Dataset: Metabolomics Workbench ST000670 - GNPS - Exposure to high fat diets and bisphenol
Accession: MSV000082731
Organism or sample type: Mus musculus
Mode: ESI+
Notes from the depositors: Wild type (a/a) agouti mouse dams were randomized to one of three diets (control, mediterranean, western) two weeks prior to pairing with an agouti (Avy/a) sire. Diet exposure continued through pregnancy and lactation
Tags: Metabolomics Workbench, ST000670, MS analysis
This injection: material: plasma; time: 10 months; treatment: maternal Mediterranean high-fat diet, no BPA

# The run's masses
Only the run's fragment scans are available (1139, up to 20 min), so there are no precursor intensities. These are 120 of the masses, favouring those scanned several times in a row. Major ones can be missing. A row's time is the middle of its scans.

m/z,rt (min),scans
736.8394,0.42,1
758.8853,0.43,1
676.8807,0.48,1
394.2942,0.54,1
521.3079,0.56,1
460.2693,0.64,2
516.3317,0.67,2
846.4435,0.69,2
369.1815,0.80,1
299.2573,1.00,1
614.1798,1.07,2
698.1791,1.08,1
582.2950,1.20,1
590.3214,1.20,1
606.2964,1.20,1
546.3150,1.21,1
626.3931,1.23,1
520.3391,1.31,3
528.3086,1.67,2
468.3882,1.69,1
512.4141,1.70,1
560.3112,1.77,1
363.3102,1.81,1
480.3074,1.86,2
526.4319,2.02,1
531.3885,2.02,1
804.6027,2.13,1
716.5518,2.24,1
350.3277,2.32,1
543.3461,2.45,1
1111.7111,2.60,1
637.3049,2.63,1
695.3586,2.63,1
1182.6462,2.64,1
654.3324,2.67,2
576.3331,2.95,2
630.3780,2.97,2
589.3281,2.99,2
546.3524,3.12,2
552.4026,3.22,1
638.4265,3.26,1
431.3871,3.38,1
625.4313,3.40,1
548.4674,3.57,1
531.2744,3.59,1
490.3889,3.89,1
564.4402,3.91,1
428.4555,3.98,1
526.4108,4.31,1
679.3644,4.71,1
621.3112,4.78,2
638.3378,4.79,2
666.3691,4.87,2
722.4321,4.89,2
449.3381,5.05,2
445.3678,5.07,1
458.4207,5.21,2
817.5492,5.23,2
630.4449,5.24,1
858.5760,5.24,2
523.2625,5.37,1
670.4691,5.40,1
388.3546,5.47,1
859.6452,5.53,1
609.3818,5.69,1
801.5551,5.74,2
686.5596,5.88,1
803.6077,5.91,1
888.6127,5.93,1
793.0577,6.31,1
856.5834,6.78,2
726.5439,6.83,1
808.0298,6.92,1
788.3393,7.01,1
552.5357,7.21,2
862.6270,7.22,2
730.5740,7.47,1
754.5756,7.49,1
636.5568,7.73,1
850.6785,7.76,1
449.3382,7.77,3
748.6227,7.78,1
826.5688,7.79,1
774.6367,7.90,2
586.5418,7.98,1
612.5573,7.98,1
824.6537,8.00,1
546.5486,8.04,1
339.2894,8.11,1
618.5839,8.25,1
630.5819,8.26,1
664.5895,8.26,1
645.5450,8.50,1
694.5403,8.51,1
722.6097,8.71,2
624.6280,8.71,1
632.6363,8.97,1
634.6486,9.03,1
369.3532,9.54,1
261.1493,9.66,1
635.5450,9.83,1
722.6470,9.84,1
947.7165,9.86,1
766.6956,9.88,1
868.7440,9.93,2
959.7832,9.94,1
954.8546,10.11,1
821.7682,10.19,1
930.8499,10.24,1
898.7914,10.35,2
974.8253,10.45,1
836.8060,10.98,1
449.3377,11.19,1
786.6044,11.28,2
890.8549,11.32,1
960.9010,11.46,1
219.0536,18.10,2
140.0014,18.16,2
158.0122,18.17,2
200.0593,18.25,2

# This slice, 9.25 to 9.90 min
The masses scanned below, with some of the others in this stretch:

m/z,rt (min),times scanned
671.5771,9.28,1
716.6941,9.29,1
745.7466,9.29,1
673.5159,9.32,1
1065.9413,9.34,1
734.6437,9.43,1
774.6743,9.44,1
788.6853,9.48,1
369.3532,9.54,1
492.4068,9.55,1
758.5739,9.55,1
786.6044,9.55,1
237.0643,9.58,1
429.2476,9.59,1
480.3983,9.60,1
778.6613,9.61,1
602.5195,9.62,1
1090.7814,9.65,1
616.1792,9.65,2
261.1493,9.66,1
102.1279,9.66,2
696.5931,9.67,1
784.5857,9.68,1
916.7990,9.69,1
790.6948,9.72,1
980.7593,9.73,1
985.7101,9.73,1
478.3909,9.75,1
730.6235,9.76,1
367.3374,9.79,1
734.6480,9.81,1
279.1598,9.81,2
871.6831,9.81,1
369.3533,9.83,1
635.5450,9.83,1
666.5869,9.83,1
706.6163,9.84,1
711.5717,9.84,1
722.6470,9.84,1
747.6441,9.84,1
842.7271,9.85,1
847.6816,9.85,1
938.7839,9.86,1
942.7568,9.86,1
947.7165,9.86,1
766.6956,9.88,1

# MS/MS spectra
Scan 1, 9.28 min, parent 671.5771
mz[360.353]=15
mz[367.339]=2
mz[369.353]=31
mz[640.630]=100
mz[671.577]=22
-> Ion formula C47H75O2+; adduct and structure open. Much of the strong signal is not assigned to this ion.

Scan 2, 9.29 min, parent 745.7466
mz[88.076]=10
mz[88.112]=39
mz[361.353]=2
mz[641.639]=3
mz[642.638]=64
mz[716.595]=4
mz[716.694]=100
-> Fragments with one fitting formula: 88.112 C5H14N+, 88.076 C4H10NO+. No formula scored well. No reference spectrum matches.

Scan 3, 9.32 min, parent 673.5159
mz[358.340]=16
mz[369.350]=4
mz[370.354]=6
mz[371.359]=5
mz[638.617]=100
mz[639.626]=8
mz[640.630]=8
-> Reads as inorganic or metal-containing ion.

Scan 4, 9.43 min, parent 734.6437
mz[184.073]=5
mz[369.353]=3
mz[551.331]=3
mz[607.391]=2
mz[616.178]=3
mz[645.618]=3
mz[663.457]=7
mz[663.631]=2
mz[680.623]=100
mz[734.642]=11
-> Best ion formula, uncertain: C49H84NO3+. This scan alone may not settle the call. Much of the strong signal is not assigned to this ion.

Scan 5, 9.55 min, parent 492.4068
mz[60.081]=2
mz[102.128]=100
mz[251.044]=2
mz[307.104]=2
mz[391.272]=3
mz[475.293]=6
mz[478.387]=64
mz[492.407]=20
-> Best ion formula, uncertain: C30H54NO4+.
Fragment ions: m/z 102.128 C6H16N+ | m/z 478.387 C29H52NO4+ (CH2 lost) | m/z 492.407 C30H54NO4+ precursor

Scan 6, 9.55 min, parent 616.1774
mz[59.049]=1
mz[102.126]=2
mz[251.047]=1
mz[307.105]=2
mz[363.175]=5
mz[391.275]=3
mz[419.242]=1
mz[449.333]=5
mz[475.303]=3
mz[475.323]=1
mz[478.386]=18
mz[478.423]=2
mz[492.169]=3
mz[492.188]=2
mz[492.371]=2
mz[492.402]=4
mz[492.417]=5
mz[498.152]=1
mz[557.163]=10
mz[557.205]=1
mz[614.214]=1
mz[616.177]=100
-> Fragments with one fitting formula: 102.126 C6H16N+, 59.049 C3H7O+. No formula scored well. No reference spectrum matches.

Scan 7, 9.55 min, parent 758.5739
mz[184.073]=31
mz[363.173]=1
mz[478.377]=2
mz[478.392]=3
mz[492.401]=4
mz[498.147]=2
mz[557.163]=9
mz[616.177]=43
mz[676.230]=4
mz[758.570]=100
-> Lipid: PC 34:2 (C42H80NO8P, [M+H]+).
Fragment ions: m/z 184.073 C5H15NO4P+ | m/z 478.392 C29H52NO4+ | m/z 758.570 C42H81NO8P+ precursor

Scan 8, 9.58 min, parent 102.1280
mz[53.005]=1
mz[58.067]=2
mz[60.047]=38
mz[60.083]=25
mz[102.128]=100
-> Best ion formula, uncertain: C6H16N+.

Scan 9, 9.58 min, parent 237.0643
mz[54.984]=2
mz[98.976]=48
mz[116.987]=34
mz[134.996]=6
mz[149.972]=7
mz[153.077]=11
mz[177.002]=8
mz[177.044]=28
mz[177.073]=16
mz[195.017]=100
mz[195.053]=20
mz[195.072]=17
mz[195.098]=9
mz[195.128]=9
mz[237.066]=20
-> Reads as metal adduct ion.

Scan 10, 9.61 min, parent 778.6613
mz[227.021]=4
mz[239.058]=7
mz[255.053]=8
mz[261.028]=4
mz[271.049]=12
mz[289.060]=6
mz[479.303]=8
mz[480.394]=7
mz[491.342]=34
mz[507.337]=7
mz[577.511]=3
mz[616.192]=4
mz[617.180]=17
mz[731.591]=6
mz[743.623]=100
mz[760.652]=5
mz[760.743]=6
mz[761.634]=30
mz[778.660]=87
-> Neutral losses: NH3 to 761.634, H2O + NH3 to 743.623. No formula scored well. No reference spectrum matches.

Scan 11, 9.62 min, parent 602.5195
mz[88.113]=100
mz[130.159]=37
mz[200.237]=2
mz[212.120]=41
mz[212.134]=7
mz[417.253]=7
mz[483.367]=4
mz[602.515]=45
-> Fragments with one fitting formula: 130.159 C8H20N+, 88.113 C5H14N+. No formula scored well. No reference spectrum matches.

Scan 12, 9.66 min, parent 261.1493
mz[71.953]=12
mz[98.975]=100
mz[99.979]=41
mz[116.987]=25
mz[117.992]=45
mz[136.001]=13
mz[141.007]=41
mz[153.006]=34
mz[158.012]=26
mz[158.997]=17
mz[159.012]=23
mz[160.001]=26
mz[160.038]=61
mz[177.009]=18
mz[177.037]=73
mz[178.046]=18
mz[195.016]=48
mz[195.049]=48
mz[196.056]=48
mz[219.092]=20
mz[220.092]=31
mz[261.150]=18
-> Ion formula C16H21O3+; adduct and structure open. This ion alone may not settle the call. Much of the strong signal is not assigned to this ion.

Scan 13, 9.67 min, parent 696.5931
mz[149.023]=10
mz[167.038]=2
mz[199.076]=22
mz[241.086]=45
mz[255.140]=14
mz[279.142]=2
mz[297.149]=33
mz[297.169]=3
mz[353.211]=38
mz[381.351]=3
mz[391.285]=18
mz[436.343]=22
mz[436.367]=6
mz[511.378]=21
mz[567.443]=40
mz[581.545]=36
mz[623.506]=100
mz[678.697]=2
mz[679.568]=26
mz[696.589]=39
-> Best ion formula, uncertain: C45H78NO4+.
Fragment ions: m/z 149.023 C8H5O3+ | m/z 199.076 C13H11O2+ | m/z 241.086 C15H13O3+ | m/z 255.140 C17H19O2+ | m/z 297.149 C19H21O3+ | m/z 353.211 C23H29O3+ | m/z 391.285 C24H39O4+ | m/z 436.343 C26H46NO4+ | m/z 511.378 C33H51O4+ | m/z 567.443 C37H59O4+ | m/z 623.506 C41H67O4+ (C4H11N lost) | m/z 679.568 C45H75O4+ (NH3 lost) | m/z 696.589 C45H78NO4+ precursor

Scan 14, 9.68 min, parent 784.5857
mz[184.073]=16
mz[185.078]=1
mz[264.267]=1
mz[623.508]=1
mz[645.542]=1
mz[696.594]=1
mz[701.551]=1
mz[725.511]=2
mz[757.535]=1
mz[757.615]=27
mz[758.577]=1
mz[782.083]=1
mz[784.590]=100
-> Best ion formula, uncertain: C44H83NO8P+.

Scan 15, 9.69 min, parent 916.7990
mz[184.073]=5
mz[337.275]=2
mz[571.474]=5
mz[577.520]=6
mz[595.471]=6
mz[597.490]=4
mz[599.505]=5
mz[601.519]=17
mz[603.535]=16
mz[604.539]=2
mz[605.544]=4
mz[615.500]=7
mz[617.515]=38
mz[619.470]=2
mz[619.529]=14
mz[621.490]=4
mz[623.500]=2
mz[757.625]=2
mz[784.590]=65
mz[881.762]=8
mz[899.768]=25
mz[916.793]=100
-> Ion formula C57H106NO7+; adduct and structure open. Class: Glycerolipids.
Fragment ions: m/z 571.474 C37H63O4+ | m/z 577.520 C37H69O4+ | m/z 599.505 C39H67O4+ | m/z 601.519 C39H69O4+ | m/z 603.535 C39H71O4+ | m/z 615.500 C39H67O5+ | m/z 617.515 C39H69O5+ | m/z 619.529 C39H71O5+ | m/z 881.762 C57H101O6+ (H2O + NH3 lost) | m/z 899.768 C57H103O7+ (NH3 lost) | m/z 916.793 C57H106NO7+ precursor

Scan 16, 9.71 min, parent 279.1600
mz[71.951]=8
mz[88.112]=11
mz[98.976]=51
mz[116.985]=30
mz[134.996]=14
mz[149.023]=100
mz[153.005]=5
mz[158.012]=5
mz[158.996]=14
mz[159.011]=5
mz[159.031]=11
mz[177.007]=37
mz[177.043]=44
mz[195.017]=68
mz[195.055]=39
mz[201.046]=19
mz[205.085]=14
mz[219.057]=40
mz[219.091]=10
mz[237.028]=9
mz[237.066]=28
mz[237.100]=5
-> Ion formula C16H23O4+; adduct and structure open. Possibly formed in the source. Much of the strong signal is not assigned to this ion.

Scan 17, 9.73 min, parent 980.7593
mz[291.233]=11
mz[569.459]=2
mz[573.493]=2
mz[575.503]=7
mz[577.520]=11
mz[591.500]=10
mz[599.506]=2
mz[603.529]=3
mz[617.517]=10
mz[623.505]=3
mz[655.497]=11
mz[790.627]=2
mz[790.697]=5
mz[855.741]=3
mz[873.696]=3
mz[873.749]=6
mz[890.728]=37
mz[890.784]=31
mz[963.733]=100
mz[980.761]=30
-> Best ion formula, uncertain: C58H103NNaO9+. This ion alone may not settle the call.
Fragment ions: m/z 963.733 C58H100NaO9+ (NH3 lost) | m/z 980.761 C58H103NNaO9+ precursor

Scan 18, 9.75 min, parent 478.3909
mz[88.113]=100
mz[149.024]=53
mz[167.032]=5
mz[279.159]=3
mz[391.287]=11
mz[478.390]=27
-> Best ion formula, uncertain: C29H52NO4+.
Fragment ions: m/z 88.113 C5H14N+ | m/z 149.024 C8H5O3+ | m/z 391.287 C24H39O4+ (C5H13N lost) | m/z 478.390 C29H52NO4+ precursor

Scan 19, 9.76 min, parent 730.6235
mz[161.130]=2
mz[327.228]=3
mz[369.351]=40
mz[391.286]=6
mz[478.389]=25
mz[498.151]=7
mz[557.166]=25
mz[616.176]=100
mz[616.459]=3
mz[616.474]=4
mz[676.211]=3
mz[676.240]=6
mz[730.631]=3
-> Best ion formula, uncertain: C49H80NO3+. This scan alone may not settle the call. Much of the strong signal is not assigned to this ion.

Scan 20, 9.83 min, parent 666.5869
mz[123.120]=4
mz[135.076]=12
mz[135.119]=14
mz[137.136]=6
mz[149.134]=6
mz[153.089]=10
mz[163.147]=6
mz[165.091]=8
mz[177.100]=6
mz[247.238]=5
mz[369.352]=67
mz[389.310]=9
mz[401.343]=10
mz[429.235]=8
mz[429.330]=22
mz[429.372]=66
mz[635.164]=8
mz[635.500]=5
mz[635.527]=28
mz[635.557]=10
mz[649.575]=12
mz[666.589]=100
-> Ion C44H76NO3+, likely [M+NH4]+ of C44H72O3; structure open. This scan alone may not settle the call.
Fragment ions: m/z 149.134 C11H17+ | m/z 165.091 C10H13O2+ | m/z 369.352 C27H45+ | m/z 389.310 C25H41O3+ | m/z 401.343 C27H45O2+ | m/z 429.372 C29H49O2+ | m/z 666.589 C44H76NO3+ precursor
Chance of each structure for C44H72O3 [M+NH4]+: CCCCCCCCCCCCCCCC(=O)Oc1cc2c(c(C)c1C)OC(C)(CCC=C(C)CCC=C(C)CCC=C(C)C)CC2 (in silico) 13% | something else 87%

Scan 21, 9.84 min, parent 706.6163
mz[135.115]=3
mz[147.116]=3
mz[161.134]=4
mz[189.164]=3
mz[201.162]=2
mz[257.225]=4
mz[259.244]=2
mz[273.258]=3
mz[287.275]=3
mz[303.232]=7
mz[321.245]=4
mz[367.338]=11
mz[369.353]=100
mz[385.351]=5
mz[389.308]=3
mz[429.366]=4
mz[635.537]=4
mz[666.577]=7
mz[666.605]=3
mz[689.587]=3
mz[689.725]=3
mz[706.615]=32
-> [M+NH4]+ of CE 20:4;O, C47H76O3.
Fragment ions: m/z 303.232 C20H31O2+ | m/z 367.338 C27H43+ | m/z 369.353 C27H45+ | m/z 385.351 C27H45O+ | m/z 666.577 C44H76NO3+ (C3H4 lost) | m/z 706.615 C47H80NO3+ precursor

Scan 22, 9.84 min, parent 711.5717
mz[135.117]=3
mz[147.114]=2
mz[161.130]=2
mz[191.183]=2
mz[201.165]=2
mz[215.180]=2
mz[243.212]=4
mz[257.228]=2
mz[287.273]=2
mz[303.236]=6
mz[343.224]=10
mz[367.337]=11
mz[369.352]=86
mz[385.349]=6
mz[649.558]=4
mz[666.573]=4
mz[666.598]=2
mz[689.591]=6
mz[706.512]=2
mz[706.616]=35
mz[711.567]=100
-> Comes out with scan 21, and the two masses fit one molecule, C47H76O3, as [M+NH4]+ there and [M+Na]+ here. Probably CE 20:4;O, C47H76O3, as [M+Na]+.
Fragment ions: m/z 243.212 C18H27+ | m/z 343.224 C20H32NaO3+ | m/z 711.567 C47H76NaO3+ precursor

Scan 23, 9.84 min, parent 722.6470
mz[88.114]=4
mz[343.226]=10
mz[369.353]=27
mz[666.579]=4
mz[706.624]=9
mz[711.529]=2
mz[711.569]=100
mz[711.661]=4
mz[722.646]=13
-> Best ion formula, uncertain: C48H84NO3+. This scan alone may not settle the call. Much of the strong signal is not assigned to this ion.

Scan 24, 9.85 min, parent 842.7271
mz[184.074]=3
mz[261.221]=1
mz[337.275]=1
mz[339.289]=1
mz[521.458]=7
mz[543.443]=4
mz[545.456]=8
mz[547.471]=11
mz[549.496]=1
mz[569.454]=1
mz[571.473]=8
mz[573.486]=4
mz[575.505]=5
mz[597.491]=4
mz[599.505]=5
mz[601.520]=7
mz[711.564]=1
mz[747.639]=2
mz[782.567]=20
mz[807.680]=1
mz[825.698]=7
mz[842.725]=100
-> [M+NH4]+ of TG 50:5, C53H92O6 (rule-based lipid annotation).
Fragment ions: m/z 261.221 C18H29O+ | m/z 337.275 C21H37O3+ | m/z 339.289 C21H39O3+ | m/z 521.458 C33H61O4+ | m/z 543.443 C35H59O4+ | m/z 545.456 C35H61O4+ | m/z 547.471 C35H63O4+ | m/z 569.454 C37H61O4+ | m/z 571.473 C37H63O4+ | m/z 573.486 C37H65O4+ | m/z 575.505 C37H67O4+ | m/z 597.491 C39H65O4+ | m/z 599.505 C39H67O4+ | m/z 601.520 C39H69O4+ | m/z 807.680 C53H91O5+ (H2O + NH3 lost) | m/z 825.698 C53H93O6+ (NH3 lost) | m/z 842.725 C53H96NO6+ precursor

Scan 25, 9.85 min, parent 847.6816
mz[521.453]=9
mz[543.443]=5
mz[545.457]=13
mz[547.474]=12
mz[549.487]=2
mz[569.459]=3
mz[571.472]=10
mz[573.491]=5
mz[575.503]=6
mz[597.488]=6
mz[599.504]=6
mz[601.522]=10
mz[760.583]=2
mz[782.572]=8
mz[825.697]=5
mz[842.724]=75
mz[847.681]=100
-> Comes out with scan 24, and together they fit one molecule, C53H92O6, as [M+NH4]+ there and [M+Na]+ here. So this ion is probably C53H92NaO6+.

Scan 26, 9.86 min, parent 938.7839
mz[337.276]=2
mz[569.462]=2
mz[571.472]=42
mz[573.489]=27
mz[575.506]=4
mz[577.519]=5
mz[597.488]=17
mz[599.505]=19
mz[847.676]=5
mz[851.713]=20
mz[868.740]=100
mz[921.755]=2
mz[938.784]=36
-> Best ion formula, uncertain: C57H105NNaO7+. This ion alone may not settle the call.

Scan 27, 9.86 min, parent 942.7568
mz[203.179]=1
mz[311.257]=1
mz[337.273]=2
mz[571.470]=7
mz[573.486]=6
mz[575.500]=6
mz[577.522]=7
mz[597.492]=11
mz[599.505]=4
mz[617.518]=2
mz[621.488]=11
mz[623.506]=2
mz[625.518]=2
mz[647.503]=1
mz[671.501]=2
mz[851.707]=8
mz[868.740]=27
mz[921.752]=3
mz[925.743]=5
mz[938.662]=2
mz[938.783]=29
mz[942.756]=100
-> Best ion formula, uncertain: C61H100NO6+.

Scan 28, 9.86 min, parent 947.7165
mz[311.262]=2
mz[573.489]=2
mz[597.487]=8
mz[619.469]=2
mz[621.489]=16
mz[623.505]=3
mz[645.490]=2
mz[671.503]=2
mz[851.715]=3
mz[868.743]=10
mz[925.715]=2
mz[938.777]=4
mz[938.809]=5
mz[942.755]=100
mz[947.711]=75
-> Best ion formula, uncertain: C61H96NaO6+.

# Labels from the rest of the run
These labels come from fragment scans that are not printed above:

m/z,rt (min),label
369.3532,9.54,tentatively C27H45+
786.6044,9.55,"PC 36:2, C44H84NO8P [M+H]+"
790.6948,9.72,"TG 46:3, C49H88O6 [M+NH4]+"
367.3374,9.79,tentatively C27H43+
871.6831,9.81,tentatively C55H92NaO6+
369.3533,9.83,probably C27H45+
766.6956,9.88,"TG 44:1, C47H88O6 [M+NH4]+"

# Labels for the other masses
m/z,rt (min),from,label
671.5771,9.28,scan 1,probably C47H75O2+ (the spectrum may be mixed)
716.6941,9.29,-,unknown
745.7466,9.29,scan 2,unknown
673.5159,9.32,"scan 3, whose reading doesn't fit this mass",unknown
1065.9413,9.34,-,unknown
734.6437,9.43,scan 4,tentatively C49H84NO3+ (the spectrum may be mixed)
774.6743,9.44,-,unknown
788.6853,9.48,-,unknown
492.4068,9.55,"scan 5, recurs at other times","tentatively C30H54NO4+ (perhaps background, or a peak's tail)"
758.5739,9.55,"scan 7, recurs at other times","PC 34:2, C42H80NO8P [M+H]+ (perhaps background, or a peak's tail)"
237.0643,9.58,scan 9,probably a metal adduct ion
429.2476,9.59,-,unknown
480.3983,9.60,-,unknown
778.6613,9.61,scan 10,unknown
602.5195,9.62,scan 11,unknown
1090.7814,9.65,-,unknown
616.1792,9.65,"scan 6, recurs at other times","unknown (perhaps background, or a peak's tail)"
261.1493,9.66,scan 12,probably C16H21O3+ (the spectrum may be mixed)
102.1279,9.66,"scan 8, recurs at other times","tentatively C6H16N+ (perhaps background, or a peak's tail)"
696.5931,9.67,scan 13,tentatively C45H78NO4+
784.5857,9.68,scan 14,tentatively C44H83NO8P+
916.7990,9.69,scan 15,C57H106NO7+
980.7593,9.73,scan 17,tentatively C58H103NNaO9+
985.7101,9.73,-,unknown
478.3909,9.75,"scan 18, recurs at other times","tentatively C29H52NO4+ (perhaps background, or a peak's tail)"
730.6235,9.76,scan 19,tentatively C49H80NO3+ (the spectrum may be mixed)
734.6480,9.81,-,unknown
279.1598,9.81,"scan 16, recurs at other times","probably C16H23O4+ (the spectrum may be mixed) (perhaps background, or a peak's tail)"
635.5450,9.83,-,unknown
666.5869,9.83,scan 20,probably C44H72O3 [M+NH4]+
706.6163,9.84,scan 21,"CE 20:4;O, C47H76O3 [M+NH4]+"
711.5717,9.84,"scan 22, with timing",probably [M+Na]+ of the molecule that gives 706.6163 (CE 20:4;O)
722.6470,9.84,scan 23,tentatively C48H84NO3+ (the spectrum may be mixed)
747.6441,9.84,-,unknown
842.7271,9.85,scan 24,"TG 50:5, C53H92O6 [M+NH4]+"
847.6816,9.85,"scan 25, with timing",probably [M+Na]+ of the molecule that gives 842.7271 (TG 50:5)
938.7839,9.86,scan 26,tentatively C57H105NNaO7+
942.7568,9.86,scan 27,tentatively C61H100NO6+
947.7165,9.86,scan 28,tentatively C61H96NaO6+

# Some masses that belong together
- At 9.84 min, 2 masses probably come from one molecule, CE 20:4;O (C47H76O3): 706.6163 [M+NH4]+ and 711.5717 [M+Na]+.
- At 9.85 min, 2 masses probably come from one molecule, TG 50:5 (C53H92O6): 842.7271 [M+NH4]+ and 847.6816 [M+Na]+.